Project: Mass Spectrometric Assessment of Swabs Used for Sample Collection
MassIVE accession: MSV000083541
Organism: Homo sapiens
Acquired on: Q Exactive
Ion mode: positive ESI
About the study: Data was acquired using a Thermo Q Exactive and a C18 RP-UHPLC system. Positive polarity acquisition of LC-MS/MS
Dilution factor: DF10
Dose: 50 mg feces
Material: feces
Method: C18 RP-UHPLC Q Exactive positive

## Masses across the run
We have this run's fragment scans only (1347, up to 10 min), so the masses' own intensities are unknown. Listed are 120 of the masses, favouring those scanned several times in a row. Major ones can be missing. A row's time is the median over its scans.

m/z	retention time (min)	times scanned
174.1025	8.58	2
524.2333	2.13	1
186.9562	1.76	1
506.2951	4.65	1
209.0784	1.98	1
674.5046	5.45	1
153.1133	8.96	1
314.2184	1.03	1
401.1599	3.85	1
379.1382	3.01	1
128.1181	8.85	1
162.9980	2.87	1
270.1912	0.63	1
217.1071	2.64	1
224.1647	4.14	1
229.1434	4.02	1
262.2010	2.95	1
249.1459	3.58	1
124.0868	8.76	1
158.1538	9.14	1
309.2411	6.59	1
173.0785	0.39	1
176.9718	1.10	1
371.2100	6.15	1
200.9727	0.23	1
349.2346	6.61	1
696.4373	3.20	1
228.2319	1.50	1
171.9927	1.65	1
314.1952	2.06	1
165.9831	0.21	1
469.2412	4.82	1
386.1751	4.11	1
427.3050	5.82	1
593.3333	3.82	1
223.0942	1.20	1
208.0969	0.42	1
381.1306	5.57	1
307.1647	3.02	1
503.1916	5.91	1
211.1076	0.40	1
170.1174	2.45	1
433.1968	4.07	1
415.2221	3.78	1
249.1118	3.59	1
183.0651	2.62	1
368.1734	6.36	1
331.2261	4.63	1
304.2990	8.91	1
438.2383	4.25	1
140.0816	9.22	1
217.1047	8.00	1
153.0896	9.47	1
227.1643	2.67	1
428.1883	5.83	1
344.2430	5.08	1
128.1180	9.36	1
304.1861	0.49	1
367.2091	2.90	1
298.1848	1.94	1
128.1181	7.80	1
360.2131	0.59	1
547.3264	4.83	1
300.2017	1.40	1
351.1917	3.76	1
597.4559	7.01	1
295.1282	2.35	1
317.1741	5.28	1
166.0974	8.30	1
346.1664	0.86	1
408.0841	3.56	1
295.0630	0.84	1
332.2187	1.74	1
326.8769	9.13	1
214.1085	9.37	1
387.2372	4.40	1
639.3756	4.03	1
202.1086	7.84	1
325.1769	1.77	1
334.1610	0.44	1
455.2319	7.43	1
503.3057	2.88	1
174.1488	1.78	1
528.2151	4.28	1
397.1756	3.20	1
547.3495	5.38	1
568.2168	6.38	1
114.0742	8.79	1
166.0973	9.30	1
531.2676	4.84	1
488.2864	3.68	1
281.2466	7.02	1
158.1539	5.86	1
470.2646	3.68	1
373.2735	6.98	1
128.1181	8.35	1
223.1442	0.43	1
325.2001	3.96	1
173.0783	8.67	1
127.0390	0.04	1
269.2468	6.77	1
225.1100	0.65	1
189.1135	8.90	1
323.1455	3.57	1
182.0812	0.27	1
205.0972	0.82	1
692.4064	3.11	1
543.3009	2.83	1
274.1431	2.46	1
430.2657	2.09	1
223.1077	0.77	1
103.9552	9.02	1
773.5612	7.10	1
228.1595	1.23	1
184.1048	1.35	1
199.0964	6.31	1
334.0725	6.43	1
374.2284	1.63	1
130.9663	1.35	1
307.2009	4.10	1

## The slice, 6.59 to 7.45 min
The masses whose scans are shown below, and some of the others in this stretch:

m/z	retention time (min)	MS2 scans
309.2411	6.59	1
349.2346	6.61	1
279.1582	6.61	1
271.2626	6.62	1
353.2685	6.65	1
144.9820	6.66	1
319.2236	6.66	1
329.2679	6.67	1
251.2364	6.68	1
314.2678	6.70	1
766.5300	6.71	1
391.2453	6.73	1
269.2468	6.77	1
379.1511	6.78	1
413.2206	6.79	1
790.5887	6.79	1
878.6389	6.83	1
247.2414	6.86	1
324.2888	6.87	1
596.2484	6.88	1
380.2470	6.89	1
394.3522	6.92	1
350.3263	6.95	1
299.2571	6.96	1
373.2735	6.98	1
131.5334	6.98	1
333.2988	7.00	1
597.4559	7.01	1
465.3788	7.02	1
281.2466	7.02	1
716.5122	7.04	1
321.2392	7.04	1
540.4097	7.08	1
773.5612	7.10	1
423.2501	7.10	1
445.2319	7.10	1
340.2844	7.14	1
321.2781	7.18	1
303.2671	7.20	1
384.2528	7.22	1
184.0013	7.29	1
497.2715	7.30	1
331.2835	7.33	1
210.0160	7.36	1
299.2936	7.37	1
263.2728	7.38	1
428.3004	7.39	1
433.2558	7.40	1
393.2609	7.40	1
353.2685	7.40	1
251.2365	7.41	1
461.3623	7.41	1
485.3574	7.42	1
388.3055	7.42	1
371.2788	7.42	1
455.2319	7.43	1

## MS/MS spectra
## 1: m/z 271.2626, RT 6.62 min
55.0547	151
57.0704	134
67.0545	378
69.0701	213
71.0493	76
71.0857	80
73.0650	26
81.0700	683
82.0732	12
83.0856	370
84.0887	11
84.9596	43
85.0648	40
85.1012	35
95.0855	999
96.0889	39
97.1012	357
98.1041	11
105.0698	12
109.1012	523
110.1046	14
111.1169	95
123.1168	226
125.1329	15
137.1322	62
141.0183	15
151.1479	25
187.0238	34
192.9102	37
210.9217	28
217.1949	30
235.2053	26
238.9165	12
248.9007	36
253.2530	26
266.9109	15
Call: Likely formula C17H34O2 ([M+H]+, ion C17H35O2+). (p = 0.82). Class: Fatty Acyls.
Peak assignments: 55.0547 C4H7+ | 57.0704 C4H9+ | 67.0545 C5H7+ | 69.0701 C5H9+ | 71.0493 C4H7O+ | 71.0857 C5H11+ | 81.0700 C6H9+ | 83.0856 C6H11+ | 85.0648 C5H9O+ | 95.0855 C7H11+ | 97.1012 C7H13+ | 109.1012 C8H13+ | 111.1169 C8H15+ | 123.1168 C9H15+ | 137.1322 C10H17+

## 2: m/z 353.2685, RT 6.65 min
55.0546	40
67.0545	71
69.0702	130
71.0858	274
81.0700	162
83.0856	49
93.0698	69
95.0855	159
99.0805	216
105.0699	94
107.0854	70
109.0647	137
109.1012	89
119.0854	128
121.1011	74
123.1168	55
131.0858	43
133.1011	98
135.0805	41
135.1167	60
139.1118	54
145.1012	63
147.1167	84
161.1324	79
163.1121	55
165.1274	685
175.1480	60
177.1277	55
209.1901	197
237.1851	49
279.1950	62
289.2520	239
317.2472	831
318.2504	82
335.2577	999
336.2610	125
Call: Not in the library, but it fragments like FA 18:2;O offset by +56.0262 = +C3H4O. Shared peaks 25, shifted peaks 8. That gives C21H36O4 ([M+H]+). The scaffold is a hypothesis.
Peak assignments: 55.0546 C4H7+ | 67.0545 C5H7+ | 69.0702 C5H9+ | 71.0858 C5H11+ | 81.0700 C6H9+ | 83.0856 C6H11+ | 93.0698 C7H9+ | 95.0855 C7H11+ | 99.0805 C6H11O+ | 105.0699 C8H9+ | 107.0854 C8H11+ | 109.1012 C8H13+ | 119.0854 C9H11+ | 121.1011 C9H13+ | 123.1168 C9H15+ | 131.0858 C10H11+ | 133.1011 C10H13+ | 135.0805 C9H11O+ | 135.1167 C10H15+ | 139.1118 C9H15O+ | 145.1012 C11H13+ | 147.1167 C11H15+ | 161.1324 C12H17+ | 163.1121 C11H15O+ | 165.1274 C11H17O+ | 177.1277 C12H17O+ | 237.1851 C15H25O2+ | 289.2520 C20H33O+ (CH2O2 + H2O lost) | 317.2472 C21H33O2+ (2 H2O lost) | 335.2577 C21H35O3+ (H2O lost)

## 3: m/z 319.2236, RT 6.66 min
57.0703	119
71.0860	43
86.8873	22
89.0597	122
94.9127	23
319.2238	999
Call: Composition C18H32NaO3+; not identified further. Another ion of the same compound would help confirm this. (p = 0.94).
Peak assignments: 57.0703 C4H9+ | 71.0860 C5H11+ | 319.2238 precursor

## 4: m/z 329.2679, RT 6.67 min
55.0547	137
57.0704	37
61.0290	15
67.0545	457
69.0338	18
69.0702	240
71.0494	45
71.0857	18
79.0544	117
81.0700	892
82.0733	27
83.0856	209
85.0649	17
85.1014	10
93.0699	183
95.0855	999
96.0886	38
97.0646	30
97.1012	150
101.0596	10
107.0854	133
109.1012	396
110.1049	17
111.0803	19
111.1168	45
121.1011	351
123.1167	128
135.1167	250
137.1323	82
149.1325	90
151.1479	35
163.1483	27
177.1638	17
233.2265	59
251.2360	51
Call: Likely formula C19H36O4 ([M+H]+, ion C19H37O4+). (p = 0.83). Class: Fatty Acyls.
Peak assignments: 55.0547 C4H7+ | 67.0545 C5H7+ | 69.0702 C5H9+ | 71.0494 C4H7O+ | 79.0544 C6H7+ | 81.0700 C6H9+ | 83.0856 C6H11+ | 93.0699 C7H9+ | 95.0855 C7H11+ | 97.1012 C7H13+ | 107.0854 C8H11+ | 109.1012 C8H13+ | 111.1168 C8H15+ | 121.1011 C9H13+ | 123.1167 C9H15+ | 135.1167 C10H15+ | 137.1323 C10H17+ | 149.1325 C11H17+ | 233.2265 C17H29+ | 251.2360 C17H31O+ (C2H6O3 lost)

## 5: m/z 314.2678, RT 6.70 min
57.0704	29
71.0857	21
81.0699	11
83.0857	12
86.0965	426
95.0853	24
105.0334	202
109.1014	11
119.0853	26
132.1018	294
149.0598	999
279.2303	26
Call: Likely formula C18H35NO3 ([M+H]+, ion C18H36NO3+).

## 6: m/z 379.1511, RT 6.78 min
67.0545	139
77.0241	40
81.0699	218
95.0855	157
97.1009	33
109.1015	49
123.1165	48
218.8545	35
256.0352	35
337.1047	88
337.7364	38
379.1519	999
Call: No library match. Candidate ion formulas, none certain: C16H28O8P+ 0.39; C21H24NaO5+ 0.20. Mass differences fit C3H6 to 337.1047. Low-mass fragments fit 123.1165 C9H15+, 109.1015 C8H13+, 97.1009 C7H13+, 95.0855 C7H11+, 81.0699 C6H9+, 77.0241 C2H5O3+, 67.0545 C5H7+.

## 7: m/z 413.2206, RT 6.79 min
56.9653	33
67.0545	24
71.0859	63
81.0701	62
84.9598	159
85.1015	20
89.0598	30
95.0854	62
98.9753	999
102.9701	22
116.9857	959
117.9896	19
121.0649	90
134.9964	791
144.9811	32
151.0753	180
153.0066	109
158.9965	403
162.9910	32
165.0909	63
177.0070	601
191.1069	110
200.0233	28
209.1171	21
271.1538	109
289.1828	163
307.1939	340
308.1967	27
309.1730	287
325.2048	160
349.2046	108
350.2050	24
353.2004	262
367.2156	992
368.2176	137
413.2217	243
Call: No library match. Candidate ion formulas, none certain: C19H33N4O4S+ 0.16. Mass differences fit CH2O2 to 367.2156, C2H4O2 to 353.2004, CH2O2 + H2O to 349.2046. Low-mass fragments fit 121.0649 C8H9O+, 95.0854 C7H11+, 81.0701 C6H9+, 71.0859 C5H11+.

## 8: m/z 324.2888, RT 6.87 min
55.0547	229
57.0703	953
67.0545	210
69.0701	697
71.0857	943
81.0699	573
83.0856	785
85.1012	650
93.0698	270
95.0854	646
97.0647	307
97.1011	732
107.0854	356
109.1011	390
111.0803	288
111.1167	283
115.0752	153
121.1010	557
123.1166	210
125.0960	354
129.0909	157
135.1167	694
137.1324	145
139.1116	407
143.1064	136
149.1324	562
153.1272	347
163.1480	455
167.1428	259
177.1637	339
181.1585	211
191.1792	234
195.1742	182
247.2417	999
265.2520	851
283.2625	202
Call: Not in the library, but it fragments like FA 18:1 amide offset by +42.0106 = +C2H2O. 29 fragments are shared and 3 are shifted. That gives C20H37NO2 ([M+H]+). Likely change: an acetyl group added. The link is tentative.
Peak assignments: 55.0547 C4H7+ | 57.0703 C4H9+ | 67.0545 C5H7+ | 69.0701 C5H9+ | 71.0857 C5H11+ | 81.0699 C6H9+ | 83.0856 C6H11+ | 85.1012 C6H13+ | 93.0698 C7H9+ | 95.0854 C7H11+ | 97.0647 C6H9O+ | 97.1011 C7H13+ | 107.0854 C8H11+ | 109.1011 C8H13+ | 111.0803 C7H11O+ | 111.1167 C8H15+ | 121.1010 C9H13+ | 123.1166 C9H15+ | 125.0960 C8H13O+ | 135.1167 C10H15+ | 137.1324 C10H17+ | 139.1116 C9H15O+ | 149.1324 C11H17+ | 153.1272 C10H17O+ | 163.1480 C12H19+ | 167.1428 C11H19O+ | 177.1637 C13H21+ | 191.1792 C14H23+ | 195.1742 C13H23O+ | 247.2417 C18H31+ (C2H7NO2 lost) | 265.2520 C18H33O+ (C2H5NO lost)

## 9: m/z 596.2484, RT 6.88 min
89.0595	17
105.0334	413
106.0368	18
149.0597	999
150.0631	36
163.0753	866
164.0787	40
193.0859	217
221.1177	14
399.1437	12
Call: Likely formula C32H34O10 ([M+NH4]+, ion C32H38NO10+). (p = 0.90).
Peak assignments: 105.0334 C7H5O+ | 149.0597 C9H9O2+ | 163.0753 C10H11O2+ | 193.0859 C11H13O3+

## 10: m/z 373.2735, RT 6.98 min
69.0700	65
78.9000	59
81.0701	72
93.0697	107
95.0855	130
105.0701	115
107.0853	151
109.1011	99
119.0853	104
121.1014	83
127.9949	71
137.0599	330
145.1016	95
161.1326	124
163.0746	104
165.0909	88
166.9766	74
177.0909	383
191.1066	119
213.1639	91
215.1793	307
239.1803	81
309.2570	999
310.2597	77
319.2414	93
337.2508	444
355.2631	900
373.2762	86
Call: Composition C24H37O3+; not identified further. (p = 0.99). Class: Steroids and steroid derivatives.
Peak assignments: 69.0700 C5H9+ | 81.0701 C6H9+ | 93.0697 C7H9+ | 95.0855 C7H11+ | 105.0701 C8H9+ | 107.0853 C8H11+ | 109.1011 C8H13+ | 119.0853 C9H11+ | 121.1014 C9H13+ | 137.0599 C8H9O2+ | 145.1016 C11H13+ | 161.1326 C12H17+ | 163.0746 C10H11O2+ | 165.0909 C10H13O2+ | 177.0909 C11H13O2+ | 191.1066 C12H15O2+ | 213.1639 C16H21+ | 215.1793 C16H23+ | 239.1803 C18H23+ | 309.2570 C23H33+ (CH2O2 + H2O lost) | 319.2414 C24H31+ (3 H2O lost) | 337.2508 C24H33O+ (2 H2O lost) | 355.2631 C24H35O2+ (H2O lost) | 373.2762 precursor

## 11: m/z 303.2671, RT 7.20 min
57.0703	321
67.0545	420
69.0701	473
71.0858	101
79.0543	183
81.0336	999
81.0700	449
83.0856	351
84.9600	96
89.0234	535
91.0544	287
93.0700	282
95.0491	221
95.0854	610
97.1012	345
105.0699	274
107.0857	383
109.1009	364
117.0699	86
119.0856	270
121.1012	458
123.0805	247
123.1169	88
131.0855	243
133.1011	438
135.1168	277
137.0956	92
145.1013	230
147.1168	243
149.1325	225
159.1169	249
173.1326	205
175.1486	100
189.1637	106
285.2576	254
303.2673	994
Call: Composition C21H35O+; not identified further. (p = 1.00).
Peak assignments: 57.0703 C4H9+ | 67.0545 C5H7+ | 69.0701 C5H9+ | 71.0858 C5H11+ | 79.0543 C6H7+ | 81.0336 C5H5O+ | 81.0700 C6H9+ | 83.0856 C6H11+ | 91.0544 C7H7+ | 93.0700 C7H9+ | 95.0491 C6H7O+ | 95.0854 C7H11+ | 97.1012 C7H13+ | 105.0699 C8H9+ | 107.0857 C8H11+ | 109.1009 C8H13+ | 117.0699 C9H9+ | 119.0856 C9H11+ | 121.1012 C9H13+ | 123.0805 C8H11O+ | 123.1169 C9H15+ | 131.0855 C10H11+ | 133.1011 C10H13+ | 135.1168 C10H15+ | 137.0956 C9H13O+ | 145.1013 C11H13+ | 147.1168 C11H15+ | 149.1325 C11H17+ | 159.1169 C12H15+ | 173.1326 C13H17+ | 175.1486 C13H19+ | 189.1637 C14H21+ | 285.2576 C21H33+ (H2O lost) | 303.2673 precursor

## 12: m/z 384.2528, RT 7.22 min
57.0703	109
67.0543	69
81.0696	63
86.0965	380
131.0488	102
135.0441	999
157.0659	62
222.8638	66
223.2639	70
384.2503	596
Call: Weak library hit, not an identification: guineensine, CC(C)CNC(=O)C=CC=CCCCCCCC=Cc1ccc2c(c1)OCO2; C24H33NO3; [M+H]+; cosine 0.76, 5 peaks. Candidate ion formulas, none certain: C24H34NO3+ 0.88. The first would be C24H33NO3 as [M+H]+. Assuming C24H34NO3+: peaks explained: 135.0441 C8H7O2+, 131.0488 C9H7O+, 86.0965 C5H12N+, 81.0696 C6H9+, 67.0543 C5H7+, 57.0703 C4H9+.

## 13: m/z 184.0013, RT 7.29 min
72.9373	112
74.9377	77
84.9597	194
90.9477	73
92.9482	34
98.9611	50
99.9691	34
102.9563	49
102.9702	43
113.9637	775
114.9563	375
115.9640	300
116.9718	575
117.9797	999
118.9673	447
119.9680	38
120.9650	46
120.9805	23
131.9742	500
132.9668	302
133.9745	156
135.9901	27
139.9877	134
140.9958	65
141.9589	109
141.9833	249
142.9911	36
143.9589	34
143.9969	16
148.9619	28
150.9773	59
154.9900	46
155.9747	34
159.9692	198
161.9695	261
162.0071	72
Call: Likely inorganic or metal-containing ion. (p = 0.80)

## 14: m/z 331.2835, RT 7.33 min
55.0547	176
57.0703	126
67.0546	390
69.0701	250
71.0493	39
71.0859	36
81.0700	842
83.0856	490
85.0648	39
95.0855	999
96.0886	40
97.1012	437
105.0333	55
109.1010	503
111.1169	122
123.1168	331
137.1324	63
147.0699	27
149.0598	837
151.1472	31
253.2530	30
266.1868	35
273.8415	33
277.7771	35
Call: Likely formula C19H38O4 ([M+H]+, ion C19H39O4+). (p = 0.99). Class: Fatty Acyls.
Peak assignments: 55.0547 C4H7+ | 57.0703 C4H9+ | 67.0546 C5H7+ | 69.0701 C5H9+ | 81.0700 C6H9+ | 83.0856 C6H11+ | 95.0855 C7H11+ | 97.1012 C7H13+ | 109.1010 C8H13+ | 111.1169 C8H15+ | 123.1168 C9H15+ | 137.1324 C10H17+
Candidates for C19H38O4 [M+H]+, with the chance of each: 2,4-dihydroxyheptadecyl acetate, CCCCCCCCCCCCCC(O)CC(O)COC(C)=O 6% | [(3R,9R,10R)-9,10-dihydroxyheptadecan-3-yl] acetate, CCCCCCCC(O)C(O)CCCCCC(CC)OC(C)=O 5% | CCCCCCCCCCCCCC(CC(O)CO)OC(C)=O (in silico) 4% | not listed 85%

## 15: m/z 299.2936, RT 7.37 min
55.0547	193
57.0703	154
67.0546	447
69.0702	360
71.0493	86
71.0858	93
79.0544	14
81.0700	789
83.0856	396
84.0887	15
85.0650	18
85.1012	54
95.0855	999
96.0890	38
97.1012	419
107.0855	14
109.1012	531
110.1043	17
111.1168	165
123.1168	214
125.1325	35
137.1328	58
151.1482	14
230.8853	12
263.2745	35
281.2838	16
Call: Likely formula C19H38O2 ([M+H]+, ion C19H39O2+). (p = 0.86).
Peak assignments: 55.0547 C4H7+ | 57.0703 C4H9+ | 67.0546 C5H7+ | 69.0702 C5H9+ | 71.0493 C4H7O+ | 71.0858 C5H11+ | 81.0700 C6H9+ | 83.0856 C6H11+ | 85.1012 C6H13+ | 95.0855 C7H11+ | 97.1012 C7H13+ | 109.1012 C8H13+ | 111.1168 C8H15+ | 123.1168 C9H15+ | 137.1328 C10H17+
Candidates for C19H38O2 [M+H]+, with the chance of each: nonadec-10-ene-1,2-diol, CCCCCCCCC=CCCCCCCCC(O)CO 7% | 10-hydroxynonadecan-2-one, CCCCCCCCCC(O)CCCCCCCC(C)=O 5% | not listed 88%

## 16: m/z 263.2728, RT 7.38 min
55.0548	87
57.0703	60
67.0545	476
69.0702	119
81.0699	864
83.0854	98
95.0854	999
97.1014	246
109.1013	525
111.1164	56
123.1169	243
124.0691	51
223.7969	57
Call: Elutes with scan 15, and together they fit one molecule, C19H38O2, as [M+H]+ there and [M+H-2H2O]+ here. The ion is then C19H35+.
Peak assignments: 55.0548 C4H7+ | 57.0703 C4H9+ | 67.0545 C5H7+ | 69.0702 C5H9+ | 81.0699 C6H9+ | 83.0854 C6H11+ | 95.0854 C7H11+ | 97.1014 C7H13+ | 109.1013 C8H13+ | 111.1164 C8H15+ | 123.1169 C9H15+

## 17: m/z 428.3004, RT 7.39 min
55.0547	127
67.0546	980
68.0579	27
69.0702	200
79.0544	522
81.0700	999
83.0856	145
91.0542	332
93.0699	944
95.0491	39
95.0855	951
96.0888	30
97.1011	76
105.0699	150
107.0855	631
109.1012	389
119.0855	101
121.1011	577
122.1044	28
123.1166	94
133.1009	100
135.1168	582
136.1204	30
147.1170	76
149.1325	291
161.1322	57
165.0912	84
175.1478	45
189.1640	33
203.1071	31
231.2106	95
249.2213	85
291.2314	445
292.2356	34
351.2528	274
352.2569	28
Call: Likely formula C23H38O6 ([M+NH4]+, ion C23H42NO6+). (p = 0.99). Class: Fatty Acyls.
Peak assignments: 55.0547 C4H7+ | 67.0546 C5H7+ | 69.0702 C5H9+ | 79.0544 C6H7+ | 81.0700 C6H9+ | 83.0856 C6H11+ | 91.0542 C7H7+ | 93.0699 C7H9+ | 95.0855 C7H11+ | 97.1011 C7H13+ | 105.0699 C8H9+ | 107.0855 C8H11+ | 109.1012 C8H13+ | 119.0855 C9H11+ | 121.1011 C9H13+ | 123.1166 C9H15+ | 133.1009 C10H13+ | 135.1168 C10H15+ | 147.1170 C11H15+ | 149.1325 C11H17+ | 161.1322 C12H17+ | 165.0912 C10H13O2+ | 175.1478 C13H19+ | 231.2106 C17H27+ | 249.2213 C17H29O+ | 291.2314 C19H31O2+ | 351.2528 C21H35O4+ (C2H7NO2 lost)

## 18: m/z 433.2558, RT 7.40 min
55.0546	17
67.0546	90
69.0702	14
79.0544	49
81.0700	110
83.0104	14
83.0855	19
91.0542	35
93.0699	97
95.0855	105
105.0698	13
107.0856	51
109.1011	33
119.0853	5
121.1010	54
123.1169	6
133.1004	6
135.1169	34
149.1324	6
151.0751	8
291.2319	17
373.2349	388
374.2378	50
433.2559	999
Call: Appears at about the same time as scan 17, and the two masses fit one molecule, C23H38O6, as [M+NH4]+ there and [M+Na]+ here. That would make the ion C23H38NaO6+.
Peak assignments: 55.0546 C4H7+ | 67.0546 C5H7+ | 79.0544 C6H7+ | 81.0700 C6H9+ | 83.0855 C6H11+ | 91.0542 C7H7+ | 93.0699 C7H9+ | 95.0855 C7H11+ | 107.0856 C8H11+ | 109.1011 C8H13+ | 121.1010 C9H13+ | 135.1169 C10H15+ | 291.2319 C19H31O2+ | 373.2349 C21H34NaO4+ (C2H4O2 lost) | 433.2559 precursor

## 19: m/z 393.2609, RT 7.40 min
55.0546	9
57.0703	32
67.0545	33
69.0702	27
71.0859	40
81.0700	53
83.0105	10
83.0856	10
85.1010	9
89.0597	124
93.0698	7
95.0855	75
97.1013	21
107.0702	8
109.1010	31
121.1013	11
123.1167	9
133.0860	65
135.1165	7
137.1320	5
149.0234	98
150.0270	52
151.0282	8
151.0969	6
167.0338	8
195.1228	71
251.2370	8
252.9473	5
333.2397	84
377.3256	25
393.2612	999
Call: Likely formula C21H38O5 ([M+Na]+, ion C21H38NaO5+). (p = 0.92).
Peak assignments: 55.0546 C4H7+ | 57.0703 C4H9+ | 67.0545 C5H7+ | 69.0702 C5H9+ | 71.0859 C5H11+ | 81.0700 C6H9+ | 83.0105 C2H4NaO2+ | 83.0856 C6H11+ | 85.1010 C6H13+ | 93.0698 C7H9+ | 95.0855 C7H11+ | 97.1013 C7H13+ | 107.0702 C4H11O3+ | 109.1010 C8H13+ | 121.1013 C9H13+ | 123.1167 C9H15+ | 135.1165 C10H15+ | 137.1320 C10H17+ | 151.0969 C6H15O4+ | 195.1228 C8H19O5+ | 251.2370 C17H31O+ | 333.2397 C19H34NaO3+ (C2H4O2 lost) | 393.2612 precursor

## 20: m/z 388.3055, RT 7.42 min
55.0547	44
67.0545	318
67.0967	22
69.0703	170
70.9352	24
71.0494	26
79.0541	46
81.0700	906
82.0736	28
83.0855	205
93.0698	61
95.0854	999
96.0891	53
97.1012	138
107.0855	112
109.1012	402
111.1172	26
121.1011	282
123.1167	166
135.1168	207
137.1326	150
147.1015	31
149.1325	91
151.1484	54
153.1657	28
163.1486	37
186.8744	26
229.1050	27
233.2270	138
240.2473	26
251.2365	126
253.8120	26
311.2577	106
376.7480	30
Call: Elutes with scan 19, and together they fit one molecule, C21H38O5, as [M+Na]+ there and [M+NH4]+ here. Tentatively 1,4r-diacetoxy-2r-hydroxy-n-heptadeca-16-ene, C=CCCCCCCCCCCCC(CC(O)COC(C)=O)OC(C)=O or a related isomer (C21H38O5, [M+NH4]+). (p = 0.51). Class: Fatty Acyls.
Peak assignments: 55.0547 C4H7+ | 67.0545 C5H7+ | 69.0703 C5H9+ | 79.0541 C6H7+ | 81.0700 C6H9+ | 83.0855 C6H11+ | 93.0698 C7H9+ | 95.0854 C7H11+ | 97.1012 C7H13+ | 107.0855 C8H11+ | 109.1012 C8H13+ | 121.1011 C9H13+ | 123.1167 C9H15+ | 135.1168 C10H15+ | 137.1326 C10H17+ | 149.1325 C11H17+ | 151.1484 C11H19+ | 251.2365 C17H31O+ | 311.2577 C19H35O3+ (C2H7NO2 lost)
Candidates for C21H38O5 [M+NH4]+, with the chance of each: 1,4r-diacetoxy-2r-hydroxy-n-heptadeca-16-ene, C=CCCCCCCCCCCCC(CC(O)COC(C)=O)OC(C)=O 23% | 1,2r-diacetoxy-4r-hydroxy-n-heptadeca-16-ene, C=CCCCCCCCCCCCC(O)CC(COC(C)=O)OC(C)=O 10% | [(2R,4R)-2-acetyloxy-1-hydroxyheptadec-16-en-4-yl] acetate, C=CCCCCCCCCCCCC(CC(CO)OC(C)=O)OC(C)=O 6% | not listed 61%

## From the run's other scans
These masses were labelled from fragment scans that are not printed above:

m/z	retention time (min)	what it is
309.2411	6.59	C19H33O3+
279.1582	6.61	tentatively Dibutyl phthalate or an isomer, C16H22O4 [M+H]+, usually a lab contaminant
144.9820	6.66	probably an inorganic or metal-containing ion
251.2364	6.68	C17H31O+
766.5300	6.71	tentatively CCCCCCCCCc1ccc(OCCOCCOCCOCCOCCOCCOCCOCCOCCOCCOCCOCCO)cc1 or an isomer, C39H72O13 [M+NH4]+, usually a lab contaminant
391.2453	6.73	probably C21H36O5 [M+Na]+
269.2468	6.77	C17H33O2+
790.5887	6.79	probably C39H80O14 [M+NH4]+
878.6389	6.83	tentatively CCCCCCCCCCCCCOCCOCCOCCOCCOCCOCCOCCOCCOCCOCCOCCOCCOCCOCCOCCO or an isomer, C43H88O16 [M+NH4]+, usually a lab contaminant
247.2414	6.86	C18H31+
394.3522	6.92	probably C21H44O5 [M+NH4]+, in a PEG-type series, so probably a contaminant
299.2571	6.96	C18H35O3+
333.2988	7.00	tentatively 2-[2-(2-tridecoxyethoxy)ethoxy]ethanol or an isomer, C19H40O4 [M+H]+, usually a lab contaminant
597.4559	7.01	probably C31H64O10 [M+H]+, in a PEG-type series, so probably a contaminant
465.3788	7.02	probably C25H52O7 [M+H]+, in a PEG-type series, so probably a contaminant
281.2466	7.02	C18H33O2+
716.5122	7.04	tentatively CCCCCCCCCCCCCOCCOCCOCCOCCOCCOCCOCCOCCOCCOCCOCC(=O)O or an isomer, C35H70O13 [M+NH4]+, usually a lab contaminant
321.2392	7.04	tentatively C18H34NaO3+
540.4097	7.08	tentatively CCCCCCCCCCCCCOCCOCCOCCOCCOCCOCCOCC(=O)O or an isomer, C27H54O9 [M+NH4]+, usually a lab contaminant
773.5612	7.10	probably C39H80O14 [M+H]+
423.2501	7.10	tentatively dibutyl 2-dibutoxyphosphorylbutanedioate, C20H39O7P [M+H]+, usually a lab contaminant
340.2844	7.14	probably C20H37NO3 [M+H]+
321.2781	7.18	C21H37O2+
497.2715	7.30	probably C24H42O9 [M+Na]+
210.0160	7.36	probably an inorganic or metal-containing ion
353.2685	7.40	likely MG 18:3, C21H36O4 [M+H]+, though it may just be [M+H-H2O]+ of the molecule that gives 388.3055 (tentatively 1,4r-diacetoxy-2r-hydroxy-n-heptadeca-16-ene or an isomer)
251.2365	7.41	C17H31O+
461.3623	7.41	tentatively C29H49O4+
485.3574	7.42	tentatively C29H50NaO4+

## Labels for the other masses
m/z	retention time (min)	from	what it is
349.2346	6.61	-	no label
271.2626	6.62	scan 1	probably C17H34O2 [M+H]+
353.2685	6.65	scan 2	probably C21H36O4 [M+H]+
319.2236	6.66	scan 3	probably C18H32NaO3+
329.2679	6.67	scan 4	probably C19H36O4 [M+H]+
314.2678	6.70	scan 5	probably C18H35NO3 [M+H]+
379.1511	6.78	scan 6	no label
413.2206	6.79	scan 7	no label
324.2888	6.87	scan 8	probably C20H37NO2 [M+H]+
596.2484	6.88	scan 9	probably C32H34O10 [M+NH4]+
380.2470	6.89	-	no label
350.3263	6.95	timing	probably [M+NH4]+ of the molecule that gives 333.2988 (tentatively 2-[2-(2-tridecoxyethoxy)ethoxy]ethanol or an isomer), usually a lab contaminant
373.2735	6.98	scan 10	C24H37O3+
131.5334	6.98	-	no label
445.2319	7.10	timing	probably [M+Na]+ of the molecule that gives 423.2501 (tentatively dibutyl 2-dibutoxyphosphorylbutanedioate), usually a lab contaminant
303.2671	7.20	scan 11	C21H35O+
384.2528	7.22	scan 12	no label
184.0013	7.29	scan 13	probably an inorganic or metal-containing ion
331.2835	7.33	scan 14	probably C19H38O4 [M+H]+
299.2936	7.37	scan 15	probably C19H38O2 [M+H]+
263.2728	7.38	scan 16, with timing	probably [M+H-2H2O]+ of the molecule that gives 299.2936 (C19H38O2)
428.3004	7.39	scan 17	probably C23H38O6 [M+NH4]+
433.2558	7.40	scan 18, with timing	probably [M+Na]+ of the molecule that gives 428.3004 (C23H38O6)
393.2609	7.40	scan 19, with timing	probably [M+Na]+ of the molecule that gives 388.3055 (tentatively 1,4r-diacetoxy-2r-hydroxy-n-heptadeca-16-ene or an isomer)
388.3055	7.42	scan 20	tentatively 1,4r-diacetoxy-2r-hydroxy-n-heptadeca-16-ene or an isomer, C21H38O5 [M+NH4]+
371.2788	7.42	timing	probably [M+H]+ of the molecule that gives 388.3055 (tentatively 1,4r-diacetoxy-2r-hydroxy-n-heptadeca-16-ene or an isomer)
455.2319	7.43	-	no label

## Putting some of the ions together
- At 7.00 min, 2 masses probably come from one molecule, tentatively 2-[2-(2-tridecoxyethoxy)ethoxy]ethanol or an isomer (C19H40O4), usually a lab contaminant: 333.2988 [M+H]+ and 350.3263 [M+NH4]+.
- At 7.10 min, 2 masses probably come from one molecule, tentatively dibutyl 2-dibutoxyphosphorylbutanedioate (C20H39O7P), usually a lab contaminant: 423.2501 [M+H]+ and 445.2319 [M+Na]+.
- At 7.37 min, 2 masses probably come from one molecule, C19H38O2: 299.2936 [M+H]+ and 263.2728 [M+H-2H2O]+.
- At 7.39 min, 2 masses probably come from one molecule, C23H38O6: 428.3004 [M+NH4]+ and 433.2558 [M+Na]+.
- At 7.42 min, 3 masses probably come from one molecule, tentatively 1,4r-diacetoxy-2r-hydroxy-n-heptadeca-16-ene or an isomer (C21H38O5): 388.3055 [M+NH4]+, 371.2788 [M+H]+ and 393.2609 [M+Na]+.